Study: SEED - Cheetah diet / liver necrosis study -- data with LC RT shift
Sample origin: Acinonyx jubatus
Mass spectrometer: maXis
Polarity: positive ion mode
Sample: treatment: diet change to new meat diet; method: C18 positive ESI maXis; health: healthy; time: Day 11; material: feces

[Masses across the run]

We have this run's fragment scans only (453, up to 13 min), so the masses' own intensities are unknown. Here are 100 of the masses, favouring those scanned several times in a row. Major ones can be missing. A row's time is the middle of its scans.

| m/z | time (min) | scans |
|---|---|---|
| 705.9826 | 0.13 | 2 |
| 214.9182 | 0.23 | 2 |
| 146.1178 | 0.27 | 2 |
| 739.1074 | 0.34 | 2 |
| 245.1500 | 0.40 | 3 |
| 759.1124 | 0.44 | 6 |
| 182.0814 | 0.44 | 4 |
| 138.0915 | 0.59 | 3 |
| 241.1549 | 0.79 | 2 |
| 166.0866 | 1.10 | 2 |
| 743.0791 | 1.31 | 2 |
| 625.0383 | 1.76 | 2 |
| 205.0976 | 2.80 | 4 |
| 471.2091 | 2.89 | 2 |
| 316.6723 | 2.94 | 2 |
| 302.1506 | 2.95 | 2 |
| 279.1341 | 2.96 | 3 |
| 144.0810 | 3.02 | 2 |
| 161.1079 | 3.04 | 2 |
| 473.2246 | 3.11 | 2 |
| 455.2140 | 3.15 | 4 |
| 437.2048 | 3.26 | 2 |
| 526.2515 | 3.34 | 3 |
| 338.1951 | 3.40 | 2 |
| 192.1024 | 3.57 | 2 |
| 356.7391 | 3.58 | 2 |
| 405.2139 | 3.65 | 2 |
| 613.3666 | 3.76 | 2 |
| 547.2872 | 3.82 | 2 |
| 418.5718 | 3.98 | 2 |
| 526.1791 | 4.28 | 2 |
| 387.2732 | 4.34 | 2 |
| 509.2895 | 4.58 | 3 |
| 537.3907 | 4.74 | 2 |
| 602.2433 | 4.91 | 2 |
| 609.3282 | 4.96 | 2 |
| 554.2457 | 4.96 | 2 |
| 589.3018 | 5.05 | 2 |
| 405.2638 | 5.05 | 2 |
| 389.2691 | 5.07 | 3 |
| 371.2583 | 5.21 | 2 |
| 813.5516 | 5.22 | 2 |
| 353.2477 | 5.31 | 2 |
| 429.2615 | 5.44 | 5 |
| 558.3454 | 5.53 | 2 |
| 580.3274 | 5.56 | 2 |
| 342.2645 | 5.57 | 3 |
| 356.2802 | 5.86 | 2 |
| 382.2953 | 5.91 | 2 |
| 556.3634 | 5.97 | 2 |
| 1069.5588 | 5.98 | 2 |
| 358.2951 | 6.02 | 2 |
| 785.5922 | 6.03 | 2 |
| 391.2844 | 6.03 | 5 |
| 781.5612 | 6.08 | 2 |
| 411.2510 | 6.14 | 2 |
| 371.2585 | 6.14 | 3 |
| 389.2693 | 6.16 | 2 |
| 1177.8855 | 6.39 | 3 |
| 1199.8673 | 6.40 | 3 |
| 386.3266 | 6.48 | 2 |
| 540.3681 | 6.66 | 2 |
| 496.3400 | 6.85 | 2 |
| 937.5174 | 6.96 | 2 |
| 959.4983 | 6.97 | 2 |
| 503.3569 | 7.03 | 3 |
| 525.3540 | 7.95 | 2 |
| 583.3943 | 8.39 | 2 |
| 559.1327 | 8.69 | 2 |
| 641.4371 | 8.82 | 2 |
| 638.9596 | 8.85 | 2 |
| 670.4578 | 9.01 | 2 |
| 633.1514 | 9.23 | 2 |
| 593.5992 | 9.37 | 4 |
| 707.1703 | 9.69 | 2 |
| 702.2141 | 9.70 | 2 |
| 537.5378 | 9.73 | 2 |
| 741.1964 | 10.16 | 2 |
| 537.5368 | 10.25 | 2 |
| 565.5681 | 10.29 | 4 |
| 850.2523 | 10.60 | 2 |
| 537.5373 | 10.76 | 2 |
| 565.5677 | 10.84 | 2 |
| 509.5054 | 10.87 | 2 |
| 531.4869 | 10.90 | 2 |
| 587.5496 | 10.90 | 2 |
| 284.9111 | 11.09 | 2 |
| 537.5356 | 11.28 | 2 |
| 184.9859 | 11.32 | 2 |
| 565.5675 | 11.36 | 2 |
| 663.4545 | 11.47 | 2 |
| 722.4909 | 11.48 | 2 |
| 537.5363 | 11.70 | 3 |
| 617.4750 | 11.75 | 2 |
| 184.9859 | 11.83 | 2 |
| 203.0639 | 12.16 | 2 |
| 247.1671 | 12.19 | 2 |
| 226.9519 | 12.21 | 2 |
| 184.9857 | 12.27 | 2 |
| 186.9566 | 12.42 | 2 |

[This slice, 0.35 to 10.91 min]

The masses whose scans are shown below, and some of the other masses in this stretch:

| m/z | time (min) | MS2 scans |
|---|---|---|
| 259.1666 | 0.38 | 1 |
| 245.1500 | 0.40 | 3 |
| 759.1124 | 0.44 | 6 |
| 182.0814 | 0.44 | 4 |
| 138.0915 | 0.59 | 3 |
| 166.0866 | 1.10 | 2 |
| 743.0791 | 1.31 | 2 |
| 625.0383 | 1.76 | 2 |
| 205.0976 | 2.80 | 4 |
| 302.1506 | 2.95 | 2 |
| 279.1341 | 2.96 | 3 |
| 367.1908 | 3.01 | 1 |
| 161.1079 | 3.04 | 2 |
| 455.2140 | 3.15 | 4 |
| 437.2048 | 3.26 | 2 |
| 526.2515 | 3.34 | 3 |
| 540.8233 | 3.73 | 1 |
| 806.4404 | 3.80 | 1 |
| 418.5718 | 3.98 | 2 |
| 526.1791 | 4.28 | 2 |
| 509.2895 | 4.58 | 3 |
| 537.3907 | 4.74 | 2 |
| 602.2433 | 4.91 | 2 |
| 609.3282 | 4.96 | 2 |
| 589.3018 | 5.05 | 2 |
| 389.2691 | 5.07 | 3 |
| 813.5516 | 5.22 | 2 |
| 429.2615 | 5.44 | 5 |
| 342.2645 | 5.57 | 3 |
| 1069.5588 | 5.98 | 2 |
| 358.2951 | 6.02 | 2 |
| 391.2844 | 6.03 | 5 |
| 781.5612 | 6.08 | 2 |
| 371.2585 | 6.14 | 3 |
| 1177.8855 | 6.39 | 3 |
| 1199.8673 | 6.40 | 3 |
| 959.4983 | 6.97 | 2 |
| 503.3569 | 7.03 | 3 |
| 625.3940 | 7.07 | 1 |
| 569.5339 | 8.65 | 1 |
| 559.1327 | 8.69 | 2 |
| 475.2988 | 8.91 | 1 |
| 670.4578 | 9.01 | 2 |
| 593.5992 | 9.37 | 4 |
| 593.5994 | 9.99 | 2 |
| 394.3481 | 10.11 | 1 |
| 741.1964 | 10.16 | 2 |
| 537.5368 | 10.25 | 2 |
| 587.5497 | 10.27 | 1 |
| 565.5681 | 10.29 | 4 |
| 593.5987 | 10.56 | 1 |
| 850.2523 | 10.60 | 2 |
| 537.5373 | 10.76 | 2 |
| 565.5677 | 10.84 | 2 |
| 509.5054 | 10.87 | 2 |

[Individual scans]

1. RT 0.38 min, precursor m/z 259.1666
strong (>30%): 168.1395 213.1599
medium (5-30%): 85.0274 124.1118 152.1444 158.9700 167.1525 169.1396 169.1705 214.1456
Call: Ion formula probably C12H23N2O4+. This scan alone may not settle the call.

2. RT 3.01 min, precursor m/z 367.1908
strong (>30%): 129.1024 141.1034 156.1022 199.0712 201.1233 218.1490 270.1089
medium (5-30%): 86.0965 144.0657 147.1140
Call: By mass alone: 156.1022 C8H14NO2+, 144.0657 C6H10NO3+, 129.1024 C6H13N2O+, 86.0965 C5H12N+.

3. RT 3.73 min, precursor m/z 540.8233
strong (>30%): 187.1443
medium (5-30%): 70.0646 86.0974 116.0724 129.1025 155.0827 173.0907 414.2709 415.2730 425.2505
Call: By mass alone: 129.1025 C6H13N2O+.

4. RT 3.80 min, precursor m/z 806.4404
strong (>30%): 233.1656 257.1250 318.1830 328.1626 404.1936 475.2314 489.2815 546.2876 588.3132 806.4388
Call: Ion formula probably C37H60N9O11+.
Annotated peaks: 233.1656: C14H21N2O+ | 257.1250: C10H17N4O4+ | 318.1830: C19H26O4+• | 475.2314: C22H31N6O6+ | 546.2876: C22H40N7O9+ | 806.4388: precursor

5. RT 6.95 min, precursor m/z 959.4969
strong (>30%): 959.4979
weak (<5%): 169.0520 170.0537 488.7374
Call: Ion formula probably C49H76NaO17+. This ion alone may not settle the call.

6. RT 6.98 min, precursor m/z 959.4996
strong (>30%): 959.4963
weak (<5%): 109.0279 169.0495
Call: Likely formula C49H76O17 ([M+Na]+, ion C49H76NaO17+). This ion alone may not settle the call.
Annotated peaks: 109.0279: C6H5O2+ | 169.0495: C8H9O4+ | 959.4963: precursor

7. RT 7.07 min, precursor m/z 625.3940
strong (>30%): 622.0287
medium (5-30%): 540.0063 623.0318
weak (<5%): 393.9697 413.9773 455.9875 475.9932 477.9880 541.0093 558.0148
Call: Ion formula probably C34H57O10+. The call may need more than this one scan. Much of the strong signal is not assigned to this ion.

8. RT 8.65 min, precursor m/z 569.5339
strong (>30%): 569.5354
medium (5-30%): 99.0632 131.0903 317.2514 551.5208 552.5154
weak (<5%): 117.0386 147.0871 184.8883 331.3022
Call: Reads as inorganic or metal-containing ion. This scan alone may not settle the call.

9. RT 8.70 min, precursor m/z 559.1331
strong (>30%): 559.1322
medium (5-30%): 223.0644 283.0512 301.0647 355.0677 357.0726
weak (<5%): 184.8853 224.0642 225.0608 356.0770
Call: Reads as siloxane background ion. This scan alone may not settle the call.

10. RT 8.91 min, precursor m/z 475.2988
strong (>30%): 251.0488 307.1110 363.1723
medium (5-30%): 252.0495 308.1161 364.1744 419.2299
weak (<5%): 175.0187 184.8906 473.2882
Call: Likely formula C28H43O4P ([M+H]+, ion C28H44O4P+).

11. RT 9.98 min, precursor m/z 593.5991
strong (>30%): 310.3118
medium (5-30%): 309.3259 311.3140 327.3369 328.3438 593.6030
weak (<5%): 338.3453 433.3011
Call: [M+H]+ of C38H76N2O2; probably CCCCCCCCCCCCCCCCCC(=O)NCCNC(=O)CCCCCCCCCCCCCCCCC or a near isomer.
Annotated peaks: 309.3259: C20H41N2+ | 310.3118: C20H40NO+ | 327.3369: C20H43N2O+ | 593.6030: precursor

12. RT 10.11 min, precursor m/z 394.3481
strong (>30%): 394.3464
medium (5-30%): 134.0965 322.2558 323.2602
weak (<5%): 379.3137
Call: Tentatively DODPA, CC(C)(C)CC(C)(C)c1ccc(Nc2ccc(C(C)(C)CC(C)(C)C)cc2)cc1 (C28H43N, [M+H]+).
Annotated peaks: 134.0965: C9H12N+ | 323.2602: C23H33N+• | 394.3464: precursor
Chance of each structure for C28H43N [M+H]+: DODPA, CC(C)(C)CC(C)(C)c1ccc(Nc2ccc(C(C)(C)CC(C)(C)C)cc2)cc1 0.53 | CCCCCC(C)(C)c1ccc(Nc2ccc(C(C)(C)CCCCC)cc2)cc1 0.11 | CCCC(C)C(C)(C)c1ccc(Nc2ccc(C(C)(C)C(C)CCC)cc2)cc1 0.03 | not listed 0.33

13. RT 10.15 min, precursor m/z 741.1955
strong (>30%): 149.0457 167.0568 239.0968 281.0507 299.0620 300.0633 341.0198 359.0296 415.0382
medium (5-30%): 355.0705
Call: By mass alone: 167.0568 C6H7N4O2+, 149.0457 C6H5N4O+.

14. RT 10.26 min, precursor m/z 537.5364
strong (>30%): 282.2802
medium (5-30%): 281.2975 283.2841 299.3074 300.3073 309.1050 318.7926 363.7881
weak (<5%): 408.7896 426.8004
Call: [M+H]+ of C34H68N2O2; a weak lead is N-[2-(hexadecanoylamino)ethyl]hexadecanamide, CCCCCCCCCCCCCCCC(=O)NCCNC(=O)CCCCCCCCCCCCCCC or something close to it. Class: Fatty Acyls.
Annotated peaks: 282.2802: C18H36NO+

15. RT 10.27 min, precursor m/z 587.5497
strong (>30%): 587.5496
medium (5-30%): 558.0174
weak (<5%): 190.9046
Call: Composition C36H72N2NaO2+; not identified further. This ion alone may not settle the call.

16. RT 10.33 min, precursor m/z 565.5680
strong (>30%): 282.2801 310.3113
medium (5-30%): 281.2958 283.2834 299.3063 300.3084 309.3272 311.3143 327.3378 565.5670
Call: [M+H]+ of C36H72N2O2; probably N-[2-(hexadecanoylamino)ethyl]octadecanamide, CCCCCCCCCCCCCCCCCC(=O)NCCNC(=O)CCCCCCCCCCCCCCC or a near isomer.
Annotated peaks: 281.2958: C18H37N2+ | 282.2801: C18H36NO+ | 299.3063: C18H39N2O+ | 309.3272: C20H41N2+ | 310.3113: C20H40NO+ | 327.3378: C20H43N2O+ | 565.5670: precursor

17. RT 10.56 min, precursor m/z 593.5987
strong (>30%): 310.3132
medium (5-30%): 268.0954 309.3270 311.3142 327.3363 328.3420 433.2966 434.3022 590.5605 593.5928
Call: Composition C38H77N2O2+; not identified further. This scan alone may not settle the call.

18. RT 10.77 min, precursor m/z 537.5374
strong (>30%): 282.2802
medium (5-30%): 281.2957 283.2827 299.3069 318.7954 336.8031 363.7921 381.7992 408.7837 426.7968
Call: [M+H]+ of C34H68N2O2; a weak lead is N-[2-(hexadecanoylamino)ethyl]hexadecanamide, CCCCCCCCCCCCCCCC(=O)NCCNC(=O)CCCCCCCCCCCCCCC or something close to it. This scan alone may not settle the call.
Annotated peaks: 281.2957: C18H37N2+ | 282.2802: C18H36NO+ | 299.3069: C18H39N2O+

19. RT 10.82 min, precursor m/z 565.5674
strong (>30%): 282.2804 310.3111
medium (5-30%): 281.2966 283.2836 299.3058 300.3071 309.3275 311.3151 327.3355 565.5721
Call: [M+H]+ of C36H72N2O2; probably N-[2-(hexadecanoylamino)ethyl]octadecanamide, CCCCCCCCCCCCCCCCCC(=O)NCCNC(=O)CCCCCCCCCCCCCCC or a near isomer.
Annotated peaks: 282.2804: C18H36NO+ | 299.3058: C18H39N2O+ | 309.3275: C20H41N2+ | 310.3111: C20H40NO+ | 565.5721: precursor

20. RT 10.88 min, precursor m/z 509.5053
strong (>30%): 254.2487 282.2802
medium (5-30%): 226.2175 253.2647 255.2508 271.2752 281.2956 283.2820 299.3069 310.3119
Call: [M+H]+ of C32H64N2O2; a weak lead is N-[2-(tetradecanoylamino)ethyl]hexadecanamide, CCCCCCCCCCCCCCCC(=O)NCCNC(=O)CCCCCCCCCCCCC or something close to it.
Annotated peaks: 226.2175: C14H28NO+ | 253.2647: C16H33N2+ | 254.2487: C16H32NO+ | 271.2752: C16H35N2O+ | 281.2956: C18H37N2+ | 282.2802: C18H36NO+ | 299.3069: C18H39N2O+

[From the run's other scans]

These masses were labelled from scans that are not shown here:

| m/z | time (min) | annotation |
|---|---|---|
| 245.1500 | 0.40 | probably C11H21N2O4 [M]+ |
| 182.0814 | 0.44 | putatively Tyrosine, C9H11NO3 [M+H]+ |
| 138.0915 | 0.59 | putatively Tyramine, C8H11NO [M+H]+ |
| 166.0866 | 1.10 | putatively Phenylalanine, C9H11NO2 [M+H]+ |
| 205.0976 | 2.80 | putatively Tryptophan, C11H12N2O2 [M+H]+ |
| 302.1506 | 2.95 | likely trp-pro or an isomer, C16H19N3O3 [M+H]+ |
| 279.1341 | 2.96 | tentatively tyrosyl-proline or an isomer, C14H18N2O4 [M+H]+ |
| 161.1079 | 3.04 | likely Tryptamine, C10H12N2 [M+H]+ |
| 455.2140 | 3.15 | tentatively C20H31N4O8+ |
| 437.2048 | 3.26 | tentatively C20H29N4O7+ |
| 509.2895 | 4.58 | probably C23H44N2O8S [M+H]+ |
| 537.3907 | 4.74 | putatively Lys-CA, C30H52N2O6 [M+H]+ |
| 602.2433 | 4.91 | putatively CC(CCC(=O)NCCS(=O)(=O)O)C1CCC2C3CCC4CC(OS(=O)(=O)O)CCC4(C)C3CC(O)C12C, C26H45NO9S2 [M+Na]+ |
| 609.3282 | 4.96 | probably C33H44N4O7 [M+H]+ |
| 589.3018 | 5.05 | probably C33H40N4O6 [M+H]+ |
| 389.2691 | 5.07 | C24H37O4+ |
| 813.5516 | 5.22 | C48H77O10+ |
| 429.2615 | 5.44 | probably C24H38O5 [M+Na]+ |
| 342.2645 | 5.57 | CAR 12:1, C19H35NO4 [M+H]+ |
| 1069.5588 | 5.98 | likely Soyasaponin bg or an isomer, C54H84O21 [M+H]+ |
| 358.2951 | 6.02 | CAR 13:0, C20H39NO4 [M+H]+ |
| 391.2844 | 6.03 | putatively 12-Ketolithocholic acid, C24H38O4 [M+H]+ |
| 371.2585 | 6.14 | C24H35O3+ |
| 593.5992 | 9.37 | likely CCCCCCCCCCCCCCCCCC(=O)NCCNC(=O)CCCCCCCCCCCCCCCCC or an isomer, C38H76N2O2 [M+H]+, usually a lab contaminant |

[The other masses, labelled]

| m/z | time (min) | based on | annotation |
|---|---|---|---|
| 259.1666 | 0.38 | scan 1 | tentatively C12H23N2O4+ |
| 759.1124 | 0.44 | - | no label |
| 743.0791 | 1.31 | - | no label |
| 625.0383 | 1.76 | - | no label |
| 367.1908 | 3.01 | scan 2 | no label |
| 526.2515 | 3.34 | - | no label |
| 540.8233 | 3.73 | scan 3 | no label |
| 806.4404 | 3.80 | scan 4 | tentatively C37H60N9O11+ |
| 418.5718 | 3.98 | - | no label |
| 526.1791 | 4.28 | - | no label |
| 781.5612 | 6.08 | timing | probably [2M+H]+ of the molecule that gives 391.2844 (putatively 12-Ketolithocholic acid) |
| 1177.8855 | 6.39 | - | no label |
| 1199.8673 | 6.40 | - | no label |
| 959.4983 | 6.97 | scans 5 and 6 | probably C49H76O17 [M+Na]+ |
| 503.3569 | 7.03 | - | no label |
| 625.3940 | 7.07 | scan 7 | tentatively C34H57O10+ (the spectrum may be mixed) |
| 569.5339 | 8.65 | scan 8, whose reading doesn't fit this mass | no label |
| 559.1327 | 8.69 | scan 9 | probably a siloxane background ion |
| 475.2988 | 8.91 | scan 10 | probably C28H43O4P [M+H]+ |
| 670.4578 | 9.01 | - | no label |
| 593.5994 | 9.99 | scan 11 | likely CCCCCCCCCCCCCCCCCC(=O)NCCNC(=O)CCCCCCCCCCCCCCCCC or an isomer, C38H76N2O2 [M+H]+, usually a lab contaminant |
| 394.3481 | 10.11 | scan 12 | tentatively DODPA, C28H43N [M+H]+, usually a lab contaminant |
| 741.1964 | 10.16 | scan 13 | no label |
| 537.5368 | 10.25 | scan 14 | tentatively N-[2-(hexadecanoylamino)ethyl]hexadecanamide or an isomer, C34H68N2O2 [M+H]+, usually a lab contaminant |
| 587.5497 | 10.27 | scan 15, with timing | probably [M+Na]+ of the molecule that gives 565.5681 (likely N-[2-(hexadecanoylamino)ethyl]octadecanamide or an isomer), usually a lab contaminant |
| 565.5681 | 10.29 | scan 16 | likely N-[2-(hexadecanoylamino)ethyl]octadecanamide or an isomer, C36H72N2O2 [M+H]+, usually a lab contaminant |
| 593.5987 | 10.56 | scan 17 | probably C38H77N2O2+ |
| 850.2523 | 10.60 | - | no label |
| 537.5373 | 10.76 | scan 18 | tentatively N-[2-(hexadecanoylamino)ethyl]hexadecanamide or an isomer, C34H68N2O2 [M+H]+, usually a lab contaminant |
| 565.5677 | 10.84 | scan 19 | likely N-[2-(hexadecanoylamino)ethyl]octadecanamide or an isomer, C36H72N2O2 [M+H]+, usually a lab contaminant |
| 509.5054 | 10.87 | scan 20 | tentatively N-[2-(tetradecanoylamino)ethyl]hexadecanamide or an isomer, C32H64N2O2 [M+H]+, usually a lab contaminant |

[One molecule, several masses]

- At 6.03 min, 2 masses probably come from one molecule, putatively 12-Ketolithocholic acid (C24H38O4): 391.2844 [M+H]+ and 781.5612 [2M+H]+.
- At 10.29 min, 2 masses probably come from one molecule, likely N-[2-(hexadecanoylamino)ethyl]octadecanamide or an isomer (C36H72N2O2), usually a lab contaminant: 565.5681 [M+H]+ and 587.5497 [M+Na]+.